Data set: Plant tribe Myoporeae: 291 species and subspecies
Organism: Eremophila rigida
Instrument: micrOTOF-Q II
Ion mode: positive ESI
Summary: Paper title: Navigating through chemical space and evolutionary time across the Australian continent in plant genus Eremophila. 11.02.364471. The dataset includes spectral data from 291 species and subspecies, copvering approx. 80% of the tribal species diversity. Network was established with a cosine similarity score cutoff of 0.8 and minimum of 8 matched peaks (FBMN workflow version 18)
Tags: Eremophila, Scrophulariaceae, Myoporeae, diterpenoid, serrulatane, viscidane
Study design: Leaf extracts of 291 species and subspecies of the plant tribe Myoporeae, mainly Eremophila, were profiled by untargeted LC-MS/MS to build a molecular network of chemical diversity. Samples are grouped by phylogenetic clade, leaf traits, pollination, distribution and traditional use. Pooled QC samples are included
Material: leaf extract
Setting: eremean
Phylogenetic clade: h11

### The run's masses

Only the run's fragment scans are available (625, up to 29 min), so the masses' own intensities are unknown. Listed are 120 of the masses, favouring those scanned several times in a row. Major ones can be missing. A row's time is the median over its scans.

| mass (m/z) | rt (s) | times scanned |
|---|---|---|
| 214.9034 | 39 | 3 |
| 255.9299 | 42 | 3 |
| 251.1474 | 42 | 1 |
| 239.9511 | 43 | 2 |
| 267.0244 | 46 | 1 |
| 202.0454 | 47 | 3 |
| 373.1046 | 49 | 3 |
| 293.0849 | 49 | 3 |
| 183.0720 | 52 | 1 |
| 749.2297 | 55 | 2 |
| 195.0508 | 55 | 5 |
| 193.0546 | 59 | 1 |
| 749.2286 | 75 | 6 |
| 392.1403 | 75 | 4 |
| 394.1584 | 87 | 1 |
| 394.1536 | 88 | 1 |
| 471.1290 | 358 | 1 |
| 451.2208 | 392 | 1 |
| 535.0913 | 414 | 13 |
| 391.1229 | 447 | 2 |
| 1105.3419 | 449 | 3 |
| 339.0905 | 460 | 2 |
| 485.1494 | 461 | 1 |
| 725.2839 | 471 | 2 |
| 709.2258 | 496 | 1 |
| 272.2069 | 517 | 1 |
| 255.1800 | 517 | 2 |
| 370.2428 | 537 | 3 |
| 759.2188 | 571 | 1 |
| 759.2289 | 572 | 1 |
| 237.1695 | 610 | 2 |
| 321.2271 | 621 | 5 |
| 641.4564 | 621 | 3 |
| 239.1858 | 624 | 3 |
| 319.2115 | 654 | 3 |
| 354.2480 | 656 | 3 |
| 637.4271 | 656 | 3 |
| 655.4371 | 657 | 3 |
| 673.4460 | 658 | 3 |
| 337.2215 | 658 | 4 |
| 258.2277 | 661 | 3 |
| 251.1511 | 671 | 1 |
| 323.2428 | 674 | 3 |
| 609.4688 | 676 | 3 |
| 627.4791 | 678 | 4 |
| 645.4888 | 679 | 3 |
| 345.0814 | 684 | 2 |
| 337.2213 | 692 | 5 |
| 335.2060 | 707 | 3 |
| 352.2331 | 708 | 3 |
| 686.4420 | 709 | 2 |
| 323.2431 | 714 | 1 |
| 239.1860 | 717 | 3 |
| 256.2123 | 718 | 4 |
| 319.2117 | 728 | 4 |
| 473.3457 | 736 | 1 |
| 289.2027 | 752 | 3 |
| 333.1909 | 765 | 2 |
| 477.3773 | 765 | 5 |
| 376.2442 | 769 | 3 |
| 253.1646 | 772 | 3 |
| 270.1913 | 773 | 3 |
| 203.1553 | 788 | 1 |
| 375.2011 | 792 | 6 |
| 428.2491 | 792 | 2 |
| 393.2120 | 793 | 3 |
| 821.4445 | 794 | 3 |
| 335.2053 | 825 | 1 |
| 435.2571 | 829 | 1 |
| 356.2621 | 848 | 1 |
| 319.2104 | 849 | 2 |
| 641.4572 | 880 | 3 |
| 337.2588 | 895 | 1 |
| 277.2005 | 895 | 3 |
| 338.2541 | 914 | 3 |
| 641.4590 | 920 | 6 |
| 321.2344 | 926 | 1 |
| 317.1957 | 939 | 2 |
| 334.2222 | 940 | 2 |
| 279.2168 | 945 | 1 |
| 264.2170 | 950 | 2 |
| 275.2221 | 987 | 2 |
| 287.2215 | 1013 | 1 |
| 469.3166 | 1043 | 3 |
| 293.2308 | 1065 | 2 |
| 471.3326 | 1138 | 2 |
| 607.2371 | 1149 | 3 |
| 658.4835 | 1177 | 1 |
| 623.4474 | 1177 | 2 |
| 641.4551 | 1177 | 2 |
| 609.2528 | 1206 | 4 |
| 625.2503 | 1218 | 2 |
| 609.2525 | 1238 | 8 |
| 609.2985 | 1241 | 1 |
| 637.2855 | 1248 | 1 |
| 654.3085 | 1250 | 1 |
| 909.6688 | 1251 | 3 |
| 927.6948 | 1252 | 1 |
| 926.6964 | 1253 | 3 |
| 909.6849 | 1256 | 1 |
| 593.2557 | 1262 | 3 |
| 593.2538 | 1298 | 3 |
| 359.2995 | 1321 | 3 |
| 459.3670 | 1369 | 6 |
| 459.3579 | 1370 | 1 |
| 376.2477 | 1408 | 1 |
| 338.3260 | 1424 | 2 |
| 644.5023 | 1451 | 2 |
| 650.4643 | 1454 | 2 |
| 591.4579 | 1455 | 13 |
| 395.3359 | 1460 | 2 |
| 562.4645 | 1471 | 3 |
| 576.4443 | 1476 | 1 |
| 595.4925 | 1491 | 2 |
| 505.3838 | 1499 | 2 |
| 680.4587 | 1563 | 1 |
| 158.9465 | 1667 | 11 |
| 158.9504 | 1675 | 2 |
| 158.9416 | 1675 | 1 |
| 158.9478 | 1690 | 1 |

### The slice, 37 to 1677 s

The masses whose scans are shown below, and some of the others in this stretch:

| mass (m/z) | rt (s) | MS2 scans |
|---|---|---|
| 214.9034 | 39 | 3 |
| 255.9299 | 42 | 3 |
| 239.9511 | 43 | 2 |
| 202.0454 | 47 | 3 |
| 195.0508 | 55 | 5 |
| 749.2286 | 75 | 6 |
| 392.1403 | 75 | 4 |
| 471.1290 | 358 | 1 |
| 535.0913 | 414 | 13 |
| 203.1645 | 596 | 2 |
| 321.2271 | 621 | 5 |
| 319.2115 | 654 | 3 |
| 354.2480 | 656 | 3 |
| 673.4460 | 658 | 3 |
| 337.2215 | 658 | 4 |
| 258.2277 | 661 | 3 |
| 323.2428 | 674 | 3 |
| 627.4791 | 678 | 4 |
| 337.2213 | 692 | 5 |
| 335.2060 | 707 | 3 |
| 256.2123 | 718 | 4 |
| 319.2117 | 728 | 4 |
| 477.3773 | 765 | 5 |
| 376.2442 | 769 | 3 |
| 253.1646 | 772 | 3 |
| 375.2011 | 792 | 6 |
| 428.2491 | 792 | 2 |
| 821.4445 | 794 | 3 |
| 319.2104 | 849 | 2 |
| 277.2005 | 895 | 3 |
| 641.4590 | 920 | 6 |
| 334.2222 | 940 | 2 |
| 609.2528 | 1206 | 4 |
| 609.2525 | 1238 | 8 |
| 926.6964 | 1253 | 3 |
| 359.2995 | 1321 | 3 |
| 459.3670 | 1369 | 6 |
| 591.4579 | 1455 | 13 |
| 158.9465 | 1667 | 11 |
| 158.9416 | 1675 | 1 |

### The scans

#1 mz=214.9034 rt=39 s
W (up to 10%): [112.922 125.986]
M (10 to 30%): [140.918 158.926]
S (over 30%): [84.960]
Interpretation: Reads as inorganic or metal-containing ion. (p = 0.80)

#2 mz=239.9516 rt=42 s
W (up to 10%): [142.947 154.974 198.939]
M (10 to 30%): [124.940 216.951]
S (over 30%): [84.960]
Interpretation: Reads as inorganic or metal-containing ion. (p = 0.80)

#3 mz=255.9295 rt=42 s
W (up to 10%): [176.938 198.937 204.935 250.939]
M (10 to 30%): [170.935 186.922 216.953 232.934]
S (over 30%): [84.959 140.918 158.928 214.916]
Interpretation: Reads as inorganic or metal-containing ion. (p = 0.80)

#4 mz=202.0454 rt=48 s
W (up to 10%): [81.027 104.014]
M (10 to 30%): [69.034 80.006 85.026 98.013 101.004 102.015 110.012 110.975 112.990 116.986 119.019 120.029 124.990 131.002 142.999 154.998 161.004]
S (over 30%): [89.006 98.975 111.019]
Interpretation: Reads as calcium adduct ion (CaC6H14N2OS+). (p = 0.52)

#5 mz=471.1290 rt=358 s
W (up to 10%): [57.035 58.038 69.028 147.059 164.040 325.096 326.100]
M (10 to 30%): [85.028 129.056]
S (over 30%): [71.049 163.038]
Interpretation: Reads as metal adduct ion. (p = 0.58)

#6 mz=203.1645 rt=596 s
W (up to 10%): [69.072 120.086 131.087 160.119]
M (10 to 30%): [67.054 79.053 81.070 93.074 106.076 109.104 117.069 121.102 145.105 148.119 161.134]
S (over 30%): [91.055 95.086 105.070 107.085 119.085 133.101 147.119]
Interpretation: Composition C11H23O3+; not identified further. A better scan would help confirm this. (p = 0.93).
Annotated peaks:
- m/z 67.054 C5H7+
- m/z 69.072 C5H9+
- m/z 79.053 C6H7+
- m/z 81.070 C6H9+
- m/z 91.055 C7H7+
- m/z 95.086 C7H11+
- m/z 105.070 C8H9+
- m/z 107.085 C8H11+
- m/z 119.085 C9H11+

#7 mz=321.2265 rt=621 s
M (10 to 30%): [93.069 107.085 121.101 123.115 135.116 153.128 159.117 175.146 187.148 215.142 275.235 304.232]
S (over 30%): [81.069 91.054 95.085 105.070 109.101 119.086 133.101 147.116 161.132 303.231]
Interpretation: Tentative composition C16H33O6+. The call may need more than this one scan. (p = 0.72).
Annotated peaks:
- m/z 81.069 C6H9+
- m/z 91.054 C7H7+
- m/z 93.069 C7H9+
- m/z 95.085 C7H11+
- m/z 105.070 C8H9+
- m/z 107.085 C8H11+
- m/z 109.101 C8H13+
- m/z 119.086 C9H11+
- m/z 123.115 C9H15+
- m/z 135.116 C10H15+
- m/z 147.116 C11H15+
- m/z 153.128 C10H17O+
- m/z 159.117 C12H15+
- m/z 161.132 C12H17+
- m/z 175.146 C13H19+
- m/z 187.148 C14H19+

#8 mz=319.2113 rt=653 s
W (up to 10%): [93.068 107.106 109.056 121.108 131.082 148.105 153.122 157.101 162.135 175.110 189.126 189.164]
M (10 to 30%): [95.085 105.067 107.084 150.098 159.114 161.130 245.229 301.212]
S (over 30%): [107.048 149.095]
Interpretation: Tentative composition C16H31O6+. The call may need more than this one scan. (p = 0.59).
Annotated peaks:
- m/z 93.068 C7H9+
- m/z 95.085 C7H11+
- m/z 107.048 C7H7O+
- m/z 107.084 C8H11+
- m/z 149.095 C10H13O+
- m/z 157.101 C12H13+
- m/z 175.110 C12H15O+
- m/z 189.126 C13H17O+
- m/z 189.164 C14H21+

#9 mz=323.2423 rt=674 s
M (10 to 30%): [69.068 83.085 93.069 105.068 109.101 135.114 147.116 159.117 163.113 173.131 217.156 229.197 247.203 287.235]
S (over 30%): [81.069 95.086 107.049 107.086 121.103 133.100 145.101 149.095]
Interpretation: Tentative composition C16H35O6+. The call may need more than this one scan. (p = 0.55).
Annotated peaks:
- m/z 69.068 C5H9+
- m/z 81.069 C6H9+
- m/z 83.085 C6H11+
- m/z 93.069 C7H9+
- m/z 95.086 C7H11+
- m/z 105.068 C8H9+
- m/z 107.049 C7H7O+
- m/z 107.086 C8H11+
- m/z 109.101 C8H13+
- m/z 145.101 C11H13+
- m/z 147.116 C11H15+
- m/z 149.095 C10H13O+
- m/z 159.117 C12H15+
- m/z 163.113 C11H15O+
- m/z 173.131 C13H17+

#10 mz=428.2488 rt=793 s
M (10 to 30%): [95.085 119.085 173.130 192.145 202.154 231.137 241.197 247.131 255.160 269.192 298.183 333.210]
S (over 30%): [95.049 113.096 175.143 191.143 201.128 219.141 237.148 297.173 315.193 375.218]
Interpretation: Tentative composition C18H38NO10+. The call may need more than this one scan. (p = 0.56).
Annotated peaks:
- m/z 95.049 C6H7O+
- m/z 95.085 C7H11+
- m/z 113.096 C7H13O+
- m/z 119.085 C9H11+
- m/z 191.143 C13H19O+
- m/z 201.128 C14H17O+
- m/z 231.137 C15H19O2+
- m/z 298.183 C12H28NO7+

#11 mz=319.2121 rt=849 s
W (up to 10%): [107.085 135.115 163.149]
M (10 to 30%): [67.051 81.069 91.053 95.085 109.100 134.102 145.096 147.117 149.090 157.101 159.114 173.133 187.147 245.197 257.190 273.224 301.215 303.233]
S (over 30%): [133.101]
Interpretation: Tentative composition C16H31O6+. The call may need more than this one scan. (p = 0.61).
Annotated peaks:
- m/z 81.069 C6H9+
- m/z 91.053 C7H7+
- m/z 95.085 C7H11+
- m/z 107.085 C8H11+
- m/z 109.100 C8H13+
- m/z 135.115 C10H15+
- m/z 147.117 C11H15+
- m/z 157.101 C12H13+
- m/z 163.149 C12H19+
- m/z 173.133 C13H17+
- m/z 187.147 C14H19+

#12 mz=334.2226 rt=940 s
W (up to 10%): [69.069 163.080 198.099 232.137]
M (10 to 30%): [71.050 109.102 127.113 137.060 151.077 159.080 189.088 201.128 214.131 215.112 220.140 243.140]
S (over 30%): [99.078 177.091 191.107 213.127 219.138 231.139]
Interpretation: Reads as calcium adduct ion (CaC15H36NO4+). (p = 0.52)

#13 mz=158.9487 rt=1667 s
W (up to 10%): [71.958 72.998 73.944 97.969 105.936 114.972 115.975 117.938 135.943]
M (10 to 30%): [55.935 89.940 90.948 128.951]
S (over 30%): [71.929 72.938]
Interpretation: Reads as inorganic or metal-containing ion. (p = 0.80)

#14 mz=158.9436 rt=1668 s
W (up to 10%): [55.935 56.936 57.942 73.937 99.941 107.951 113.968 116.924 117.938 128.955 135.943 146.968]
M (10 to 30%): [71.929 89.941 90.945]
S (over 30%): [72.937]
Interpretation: Reads as inorganic or metal-containing ion. (p = 0.80)

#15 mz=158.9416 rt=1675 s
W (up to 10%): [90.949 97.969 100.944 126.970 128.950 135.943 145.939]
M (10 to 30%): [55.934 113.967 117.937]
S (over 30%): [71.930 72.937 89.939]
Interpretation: Reads as inorganic or metal-containing ion. (p = 0.80)

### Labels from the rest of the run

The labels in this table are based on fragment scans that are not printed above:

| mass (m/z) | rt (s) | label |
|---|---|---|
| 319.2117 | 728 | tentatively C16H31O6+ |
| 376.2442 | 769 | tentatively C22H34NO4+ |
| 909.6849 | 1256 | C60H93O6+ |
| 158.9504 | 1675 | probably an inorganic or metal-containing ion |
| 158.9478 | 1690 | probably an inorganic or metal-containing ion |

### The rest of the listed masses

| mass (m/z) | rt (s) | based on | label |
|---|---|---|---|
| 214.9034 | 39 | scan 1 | probably an inorganic or metal-containing ion |
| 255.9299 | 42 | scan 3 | probably an inorganic or metal-containing ion |
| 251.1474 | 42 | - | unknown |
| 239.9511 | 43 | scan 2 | probably an inorganic or metal-containing ion |
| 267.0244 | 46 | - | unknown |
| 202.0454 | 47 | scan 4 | probably a calcium adduct ion |
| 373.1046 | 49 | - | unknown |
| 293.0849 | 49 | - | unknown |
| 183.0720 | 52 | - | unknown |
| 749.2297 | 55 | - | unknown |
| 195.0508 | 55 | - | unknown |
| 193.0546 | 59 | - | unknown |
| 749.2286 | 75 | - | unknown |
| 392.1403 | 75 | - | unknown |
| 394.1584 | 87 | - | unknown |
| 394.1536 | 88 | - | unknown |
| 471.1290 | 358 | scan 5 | probably a metal adduct ion |
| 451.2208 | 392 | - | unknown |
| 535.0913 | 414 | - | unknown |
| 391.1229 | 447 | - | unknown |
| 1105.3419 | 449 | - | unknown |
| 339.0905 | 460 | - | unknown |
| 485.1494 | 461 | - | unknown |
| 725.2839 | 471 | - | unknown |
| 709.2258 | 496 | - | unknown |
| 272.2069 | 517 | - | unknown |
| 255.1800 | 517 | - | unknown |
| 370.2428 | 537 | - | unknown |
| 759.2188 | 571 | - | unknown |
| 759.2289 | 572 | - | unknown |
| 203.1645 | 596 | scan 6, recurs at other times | probably C11H23O3+ (perhaps background, or a peak's tail) |
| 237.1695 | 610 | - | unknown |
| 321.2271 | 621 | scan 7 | tentatively C16H33O6+ |
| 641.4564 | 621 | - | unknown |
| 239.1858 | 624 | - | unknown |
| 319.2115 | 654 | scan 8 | tentatively C16H31O6+ |
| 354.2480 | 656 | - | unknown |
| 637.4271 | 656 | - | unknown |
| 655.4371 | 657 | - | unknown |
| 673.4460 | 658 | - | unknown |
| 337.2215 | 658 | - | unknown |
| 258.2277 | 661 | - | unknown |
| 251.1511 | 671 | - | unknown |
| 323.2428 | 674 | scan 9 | tentatively C16H35O6+ |
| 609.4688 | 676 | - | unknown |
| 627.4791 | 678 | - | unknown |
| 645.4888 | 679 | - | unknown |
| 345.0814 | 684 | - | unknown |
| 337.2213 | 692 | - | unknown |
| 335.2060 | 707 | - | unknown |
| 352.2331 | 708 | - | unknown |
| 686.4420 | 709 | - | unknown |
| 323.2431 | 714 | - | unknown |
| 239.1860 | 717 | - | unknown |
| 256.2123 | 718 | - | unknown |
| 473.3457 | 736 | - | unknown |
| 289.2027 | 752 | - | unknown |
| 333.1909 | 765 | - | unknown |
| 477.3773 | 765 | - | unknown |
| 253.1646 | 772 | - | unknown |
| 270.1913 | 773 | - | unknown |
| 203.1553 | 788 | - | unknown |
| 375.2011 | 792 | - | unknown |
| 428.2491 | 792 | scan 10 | tentatively C18H38NO10+ |
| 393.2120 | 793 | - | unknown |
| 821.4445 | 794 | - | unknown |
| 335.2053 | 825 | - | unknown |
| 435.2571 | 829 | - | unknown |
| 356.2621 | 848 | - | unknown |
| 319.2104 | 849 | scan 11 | tentatively C16H31O6+ |
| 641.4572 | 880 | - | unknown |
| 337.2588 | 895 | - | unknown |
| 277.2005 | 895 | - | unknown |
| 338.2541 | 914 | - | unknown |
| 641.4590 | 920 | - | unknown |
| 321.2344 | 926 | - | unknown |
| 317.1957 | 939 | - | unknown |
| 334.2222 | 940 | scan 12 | probably a calcium adduct ion |
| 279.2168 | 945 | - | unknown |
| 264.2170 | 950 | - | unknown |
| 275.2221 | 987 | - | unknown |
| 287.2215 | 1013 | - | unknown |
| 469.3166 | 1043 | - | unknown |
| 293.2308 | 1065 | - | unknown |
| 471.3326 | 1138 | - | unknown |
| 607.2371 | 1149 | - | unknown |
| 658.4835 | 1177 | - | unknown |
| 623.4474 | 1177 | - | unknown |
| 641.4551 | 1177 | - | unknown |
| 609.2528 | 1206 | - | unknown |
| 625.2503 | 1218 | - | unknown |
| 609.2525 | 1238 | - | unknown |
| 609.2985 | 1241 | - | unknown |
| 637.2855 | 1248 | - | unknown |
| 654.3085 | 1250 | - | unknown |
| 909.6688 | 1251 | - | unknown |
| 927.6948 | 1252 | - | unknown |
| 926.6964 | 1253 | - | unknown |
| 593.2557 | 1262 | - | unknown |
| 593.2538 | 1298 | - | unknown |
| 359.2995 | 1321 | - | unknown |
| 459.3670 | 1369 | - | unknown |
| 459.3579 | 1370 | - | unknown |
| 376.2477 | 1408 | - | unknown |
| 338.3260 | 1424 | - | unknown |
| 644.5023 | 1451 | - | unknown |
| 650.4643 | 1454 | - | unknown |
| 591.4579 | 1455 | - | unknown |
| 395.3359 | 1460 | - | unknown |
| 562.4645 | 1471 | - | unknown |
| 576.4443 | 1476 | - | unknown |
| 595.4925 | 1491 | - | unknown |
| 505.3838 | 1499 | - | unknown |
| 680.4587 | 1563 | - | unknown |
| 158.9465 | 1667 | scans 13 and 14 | probably an inorganic or metal-containing ion |
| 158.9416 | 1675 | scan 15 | probably an inorganic or metal-containing ion |